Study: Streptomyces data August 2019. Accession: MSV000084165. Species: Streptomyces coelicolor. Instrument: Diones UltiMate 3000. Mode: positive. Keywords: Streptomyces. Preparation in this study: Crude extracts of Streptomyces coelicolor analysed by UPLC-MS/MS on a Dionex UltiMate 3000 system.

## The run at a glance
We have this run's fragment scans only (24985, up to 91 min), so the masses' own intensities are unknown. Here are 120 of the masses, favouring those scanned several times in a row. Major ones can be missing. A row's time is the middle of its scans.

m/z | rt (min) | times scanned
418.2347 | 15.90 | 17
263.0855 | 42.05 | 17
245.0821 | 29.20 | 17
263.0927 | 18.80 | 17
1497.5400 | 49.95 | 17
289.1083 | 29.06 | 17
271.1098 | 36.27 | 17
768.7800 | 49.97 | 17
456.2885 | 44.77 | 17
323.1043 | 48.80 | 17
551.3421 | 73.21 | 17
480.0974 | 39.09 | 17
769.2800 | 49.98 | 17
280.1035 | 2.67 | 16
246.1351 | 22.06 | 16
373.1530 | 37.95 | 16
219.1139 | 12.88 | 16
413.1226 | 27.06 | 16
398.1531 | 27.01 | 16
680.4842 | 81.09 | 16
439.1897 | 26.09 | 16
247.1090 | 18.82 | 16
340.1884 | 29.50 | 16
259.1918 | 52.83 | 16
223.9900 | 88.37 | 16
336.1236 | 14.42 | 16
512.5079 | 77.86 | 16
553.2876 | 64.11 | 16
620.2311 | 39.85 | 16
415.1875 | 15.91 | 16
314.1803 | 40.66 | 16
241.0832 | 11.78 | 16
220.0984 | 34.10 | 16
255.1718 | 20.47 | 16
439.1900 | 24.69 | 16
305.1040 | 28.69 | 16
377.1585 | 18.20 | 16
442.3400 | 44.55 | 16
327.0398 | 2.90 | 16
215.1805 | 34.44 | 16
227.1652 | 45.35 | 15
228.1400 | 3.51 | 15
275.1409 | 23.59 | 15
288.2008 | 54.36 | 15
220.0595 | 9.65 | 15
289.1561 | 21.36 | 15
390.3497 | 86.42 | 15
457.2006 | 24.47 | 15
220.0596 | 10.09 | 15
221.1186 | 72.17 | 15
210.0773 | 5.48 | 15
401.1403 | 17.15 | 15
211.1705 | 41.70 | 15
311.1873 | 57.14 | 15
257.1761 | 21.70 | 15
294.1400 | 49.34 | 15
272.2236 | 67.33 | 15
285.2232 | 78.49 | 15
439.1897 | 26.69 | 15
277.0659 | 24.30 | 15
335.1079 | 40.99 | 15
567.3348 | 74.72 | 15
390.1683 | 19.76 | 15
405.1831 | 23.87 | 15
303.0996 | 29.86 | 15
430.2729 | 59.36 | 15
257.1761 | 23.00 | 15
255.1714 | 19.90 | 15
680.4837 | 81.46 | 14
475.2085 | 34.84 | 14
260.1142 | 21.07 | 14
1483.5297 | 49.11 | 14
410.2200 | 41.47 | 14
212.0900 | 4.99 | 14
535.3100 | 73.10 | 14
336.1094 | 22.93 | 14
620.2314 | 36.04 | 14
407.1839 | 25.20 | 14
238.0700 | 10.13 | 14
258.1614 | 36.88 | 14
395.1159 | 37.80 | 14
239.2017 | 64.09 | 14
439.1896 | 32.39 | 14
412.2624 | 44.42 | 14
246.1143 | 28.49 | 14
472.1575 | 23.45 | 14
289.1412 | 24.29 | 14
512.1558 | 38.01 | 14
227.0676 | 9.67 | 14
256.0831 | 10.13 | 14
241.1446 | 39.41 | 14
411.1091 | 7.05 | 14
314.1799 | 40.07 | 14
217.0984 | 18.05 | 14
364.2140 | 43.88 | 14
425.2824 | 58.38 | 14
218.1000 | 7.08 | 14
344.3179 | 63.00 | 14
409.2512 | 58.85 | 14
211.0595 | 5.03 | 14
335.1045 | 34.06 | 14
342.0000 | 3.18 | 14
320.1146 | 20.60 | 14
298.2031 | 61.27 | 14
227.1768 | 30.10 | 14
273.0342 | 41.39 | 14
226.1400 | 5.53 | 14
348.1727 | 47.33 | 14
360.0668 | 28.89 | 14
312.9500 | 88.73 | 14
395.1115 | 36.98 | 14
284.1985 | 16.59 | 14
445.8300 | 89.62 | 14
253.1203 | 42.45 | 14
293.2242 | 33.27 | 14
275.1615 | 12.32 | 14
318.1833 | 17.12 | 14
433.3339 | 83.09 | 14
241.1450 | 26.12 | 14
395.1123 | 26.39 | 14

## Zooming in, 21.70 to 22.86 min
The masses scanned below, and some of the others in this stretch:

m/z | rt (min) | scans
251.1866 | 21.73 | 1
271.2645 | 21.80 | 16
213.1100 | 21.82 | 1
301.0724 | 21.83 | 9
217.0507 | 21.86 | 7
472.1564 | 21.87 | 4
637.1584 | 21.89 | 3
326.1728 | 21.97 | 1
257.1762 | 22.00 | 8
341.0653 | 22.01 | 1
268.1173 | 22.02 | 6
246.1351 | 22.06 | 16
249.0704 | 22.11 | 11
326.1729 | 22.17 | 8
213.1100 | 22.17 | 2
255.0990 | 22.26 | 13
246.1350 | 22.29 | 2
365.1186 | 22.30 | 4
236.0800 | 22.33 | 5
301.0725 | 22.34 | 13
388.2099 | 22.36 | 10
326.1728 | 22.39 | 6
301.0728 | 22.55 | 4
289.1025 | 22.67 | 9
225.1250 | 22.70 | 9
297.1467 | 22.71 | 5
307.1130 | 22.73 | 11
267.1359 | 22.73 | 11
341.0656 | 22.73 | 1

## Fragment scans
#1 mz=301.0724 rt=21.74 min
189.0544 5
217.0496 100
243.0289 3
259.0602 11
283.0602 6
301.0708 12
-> The ion is C16H13O6+. Confidence 1.00.

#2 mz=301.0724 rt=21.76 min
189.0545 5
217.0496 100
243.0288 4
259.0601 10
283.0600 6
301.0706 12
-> The ion is C16H13O6+. Confidence 1.00.

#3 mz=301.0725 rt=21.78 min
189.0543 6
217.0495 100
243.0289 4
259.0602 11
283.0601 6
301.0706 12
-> The ion is C16H13O6+. Confidence 1.00.

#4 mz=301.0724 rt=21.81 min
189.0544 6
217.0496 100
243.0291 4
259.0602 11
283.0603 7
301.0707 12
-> The ion is C16H13O6+. Confidence 1.00.

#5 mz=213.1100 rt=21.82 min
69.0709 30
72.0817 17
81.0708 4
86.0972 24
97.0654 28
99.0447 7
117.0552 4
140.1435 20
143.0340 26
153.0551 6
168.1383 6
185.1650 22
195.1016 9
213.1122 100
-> Fragments with one fitting formula: 153.0551 C8H9O3+, 117.0552 C5H9O3+, 69.0709 C5H9+.

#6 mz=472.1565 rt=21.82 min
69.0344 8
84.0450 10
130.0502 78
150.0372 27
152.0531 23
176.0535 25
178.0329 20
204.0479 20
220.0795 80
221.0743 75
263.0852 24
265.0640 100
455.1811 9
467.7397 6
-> Fragments with one fitting formula: 130.0502 C5H8NO3+, 84.0450 C4H6NO+, 69.0344 C4H5O+. Formula candidates: C23H26N3O6S+ 0.10.

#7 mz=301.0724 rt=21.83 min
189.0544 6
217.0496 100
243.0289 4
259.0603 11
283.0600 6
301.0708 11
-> The ion is C16H13O6+. Confidence 1.00.

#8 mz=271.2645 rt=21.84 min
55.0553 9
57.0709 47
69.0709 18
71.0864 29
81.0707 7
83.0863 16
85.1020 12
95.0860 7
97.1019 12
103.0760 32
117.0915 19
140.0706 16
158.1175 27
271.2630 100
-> Fragments with one fitting formula: 117.0915 C6H13O2+, 103.0760 C5H11O2+, 71.0864 C5H11+, 69.0709 C5H9+, 57.0709 C4H9+.

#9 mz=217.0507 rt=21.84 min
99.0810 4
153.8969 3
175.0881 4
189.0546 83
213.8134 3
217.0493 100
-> The ion is C12H9O4+. Confidence 0.94.

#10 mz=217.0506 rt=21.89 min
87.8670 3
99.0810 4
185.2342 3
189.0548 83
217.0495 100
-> Precursor loses CO to 189.0548. Ion formula probably C12H9O4+. Confidence 0.85.

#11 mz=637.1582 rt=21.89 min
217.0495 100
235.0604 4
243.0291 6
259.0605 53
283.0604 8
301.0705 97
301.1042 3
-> Ion formula probably C32H29O14+. Confidence 0.67.

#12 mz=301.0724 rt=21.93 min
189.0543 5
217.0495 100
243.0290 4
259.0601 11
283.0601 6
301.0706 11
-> The ion is C16H13O6+. Confidence 1.00.

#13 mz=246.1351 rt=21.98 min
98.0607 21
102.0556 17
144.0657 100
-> Ion C11H20NO5+, likely [M+H]+ of C11H19NO5; structure open. Confidence 0.99. Likely class: Carboxylic acids and derivatives.

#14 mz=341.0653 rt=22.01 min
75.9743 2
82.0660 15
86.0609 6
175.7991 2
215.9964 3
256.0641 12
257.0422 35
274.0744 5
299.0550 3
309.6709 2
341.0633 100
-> Ion formula probably C16H14NaO7+.

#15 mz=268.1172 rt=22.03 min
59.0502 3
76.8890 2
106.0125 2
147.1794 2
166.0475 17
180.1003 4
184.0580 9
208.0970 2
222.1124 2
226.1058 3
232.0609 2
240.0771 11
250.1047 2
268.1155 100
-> Comes out with scan 13, and the two masses fit one molecule, C11H19NO5, as [M+H]+ there and [M+Na]+ here. So this ion is probably C11H19NNaO5+.

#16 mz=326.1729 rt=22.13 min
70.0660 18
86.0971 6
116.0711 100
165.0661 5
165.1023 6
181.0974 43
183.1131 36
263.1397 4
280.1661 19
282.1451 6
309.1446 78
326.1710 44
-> Ion C15H24N3O5+, likely [M+H]+ of C15H23N3O5; structure open. Confidence 0.75.

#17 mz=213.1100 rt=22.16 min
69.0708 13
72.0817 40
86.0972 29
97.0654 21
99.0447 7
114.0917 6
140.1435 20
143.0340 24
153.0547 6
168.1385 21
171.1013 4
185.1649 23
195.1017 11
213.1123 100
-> Fragments with one fitting formula: 69.0708 C5H9+.

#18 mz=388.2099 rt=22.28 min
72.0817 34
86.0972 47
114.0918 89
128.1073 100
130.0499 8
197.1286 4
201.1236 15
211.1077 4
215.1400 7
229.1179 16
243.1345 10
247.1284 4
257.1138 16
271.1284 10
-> Ion C17H30N3O7+, likely [M+H]+ of C17H29N3O7; structure open. Confidence 0.98.

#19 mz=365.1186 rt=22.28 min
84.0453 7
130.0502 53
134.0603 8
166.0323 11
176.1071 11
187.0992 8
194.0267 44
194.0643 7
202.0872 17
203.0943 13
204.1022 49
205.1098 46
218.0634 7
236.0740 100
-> Precursor loses C5H7NO3 to 236.0740. Ion formula probably C17H21N2O5S+. Confidence 0.53.

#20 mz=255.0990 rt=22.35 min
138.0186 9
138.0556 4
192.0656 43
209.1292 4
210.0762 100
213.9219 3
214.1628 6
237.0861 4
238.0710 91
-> The ion is C11H15N2O5+. Confidence 1.00.

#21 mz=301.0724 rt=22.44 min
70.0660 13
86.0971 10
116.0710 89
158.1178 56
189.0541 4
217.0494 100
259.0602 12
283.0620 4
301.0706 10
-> Precursor loses C2H2O to 259.0602. Fragments with one fitting formula: 86.0971 C5H12N+, 70.0660 C4H8N+.

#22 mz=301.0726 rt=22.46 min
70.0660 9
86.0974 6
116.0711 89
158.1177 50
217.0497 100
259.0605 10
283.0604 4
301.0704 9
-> Ion formula probably C16H13O6+. Some main peaks are unassigned, so the spectrum may be mixed.

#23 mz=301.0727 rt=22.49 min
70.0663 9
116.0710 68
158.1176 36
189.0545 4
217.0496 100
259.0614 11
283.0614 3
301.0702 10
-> Precursor loses C2H2O to 259.0614. Ion formula probably C16H13O6+. Confidence 0.88.

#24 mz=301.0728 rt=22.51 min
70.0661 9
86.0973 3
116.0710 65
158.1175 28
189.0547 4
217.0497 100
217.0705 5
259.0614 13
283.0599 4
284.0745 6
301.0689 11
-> Precursor loses C2H2O to 259.0614. Ion formula probably C16H13O6+. Confidence 0.88.

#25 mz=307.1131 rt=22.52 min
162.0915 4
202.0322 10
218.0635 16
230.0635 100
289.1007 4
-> Ion formula probably C15H19N2O3S+. Confidence 0.61.

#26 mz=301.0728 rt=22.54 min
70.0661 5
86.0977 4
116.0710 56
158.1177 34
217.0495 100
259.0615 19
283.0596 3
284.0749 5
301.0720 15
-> Precursor loses C2H2O to 259.0615. Ion formula probably C16H13O6+. Confidence 0.88.

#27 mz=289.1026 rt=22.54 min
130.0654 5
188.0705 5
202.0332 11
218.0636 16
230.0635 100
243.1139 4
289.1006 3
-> Ion formula probably C15H17N2O2S+. Confidence 0.75.

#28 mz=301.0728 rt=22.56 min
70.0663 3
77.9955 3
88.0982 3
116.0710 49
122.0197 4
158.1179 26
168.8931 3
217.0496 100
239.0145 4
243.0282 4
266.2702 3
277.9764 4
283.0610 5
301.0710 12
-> Ion formula probably C16H13O6+. Confidence 0.88.

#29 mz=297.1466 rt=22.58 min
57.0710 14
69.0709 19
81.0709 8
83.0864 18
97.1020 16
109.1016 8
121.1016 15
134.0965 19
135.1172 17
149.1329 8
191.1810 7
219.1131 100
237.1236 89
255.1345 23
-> Precursor loses C2H2O to 255.1345, C2H4O2 to 237.1236. Fragments with one fitting formula: 135.1172 C10H15+, 134.0965 C9H12N+, 97.1020 C7H13+, 83.0864 C6H11+, 69.0709 C5H9+. Formula candidates: C14H21N2O5+ 0.47.

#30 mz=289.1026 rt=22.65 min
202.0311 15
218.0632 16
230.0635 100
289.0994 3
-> Formula candidates: C15H17N2O2S+ 0.21.

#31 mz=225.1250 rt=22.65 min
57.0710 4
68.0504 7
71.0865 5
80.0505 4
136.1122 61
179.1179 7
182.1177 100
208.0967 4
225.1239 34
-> Ion C11H17N2O3+, likely [M+H]+ of C11H16N2O3; structure open. Confidence 0.98. Likely class: Carboxylic acids and derivatives.

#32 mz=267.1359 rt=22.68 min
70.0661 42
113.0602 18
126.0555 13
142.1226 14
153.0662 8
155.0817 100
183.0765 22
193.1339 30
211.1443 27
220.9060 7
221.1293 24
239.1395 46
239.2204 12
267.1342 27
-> Level 4: C13H18N2O4 | [M+H]+.

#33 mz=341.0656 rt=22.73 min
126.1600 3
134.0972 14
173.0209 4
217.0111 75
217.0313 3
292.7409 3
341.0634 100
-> Ion C16H14NaO7+, likely [M+Na]+ of C16H14O7; structure open. Confidence 0.74.
Chance of each structure for C16H14O7 [M+Na]+:
Lecanoric Acid, Cc1cc(OC(=O)c2c(C)cc(O)cc2O)cc(O)c1C(=O)O: 0.21
not listed: 0.79

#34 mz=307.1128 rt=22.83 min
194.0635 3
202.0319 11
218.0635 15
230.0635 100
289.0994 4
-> Ion formula probably C15H19N2O3S+. Confidence 0.61.

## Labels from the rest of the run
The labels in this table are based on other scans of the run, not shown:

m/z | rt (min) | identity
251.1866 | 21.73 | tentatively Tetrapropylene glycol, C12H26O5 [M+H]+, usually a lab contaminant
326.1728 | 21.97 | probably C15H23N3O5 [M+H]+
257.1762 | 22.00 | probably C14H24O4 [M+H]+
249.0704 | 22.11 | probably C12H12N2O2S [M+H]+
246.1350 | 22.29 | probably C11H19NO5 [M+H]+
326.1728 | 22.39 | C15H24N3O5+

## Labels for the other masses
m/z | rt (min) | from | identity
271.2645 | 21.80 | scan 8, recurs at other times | no label (perhaps background, or a peak's tail)
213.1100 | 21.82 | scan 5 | no label
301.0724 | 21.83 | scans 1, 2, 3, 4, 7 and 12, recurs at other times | C16H13O6+ (perhaps background, or a peak's tail)
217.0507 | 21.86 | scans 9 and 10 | C12H9O4+
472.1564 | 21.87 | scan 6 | no label
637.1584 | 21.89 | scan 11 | tentatively C32H29O14+
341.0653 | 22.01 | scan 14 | tentatively C16H14NaO7+
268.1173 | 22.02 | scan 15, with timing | probably [M+Na]+ of the molecule that gives 246.1351 (C11H19NO5)
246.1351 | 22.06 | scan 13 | probably C11H19NO5 [M+H]+
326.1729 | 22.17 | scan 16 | probably C15H23N3O5 [M+H]+
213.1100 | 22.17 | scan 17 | no label
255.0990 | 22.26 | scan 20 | C11H15N2O5+
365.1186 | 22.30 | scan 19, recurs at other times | tentatively C17H21N2O5S+ (perhaps background, or a peak's tail)
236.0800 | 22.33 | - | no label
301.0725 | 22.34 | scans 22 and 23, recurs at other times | tentatively C16H13O6+ (the spectrum may be mixed) (perhaps background, or a peak's tail)
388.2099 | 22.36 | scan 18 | probably C17H29N3O7 [M+H]+
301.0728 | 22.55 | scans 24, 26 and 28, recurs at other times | tentatively C16H13O6+ (perhaps background, or a peak's tail)
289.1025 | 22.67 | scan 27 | tentatively C15H17N2O2S+
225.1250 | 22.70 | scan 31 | probably C11H16N2O3 [M+H]+
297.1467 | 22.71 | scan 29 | no label
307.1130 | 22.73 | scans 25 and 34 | tentatively C15H19N2O3S+
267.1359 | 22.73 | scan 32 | probably C13H18N2O4 [M+H]+
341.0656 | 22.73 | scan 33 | probably C16H14O7 [M+Na]+

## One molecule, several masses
- At 22.06 min, 2 masses probably come from one molecule, C11H19NO5: 246.1351 [M+H]+ and 268.1173 [M+Na]+.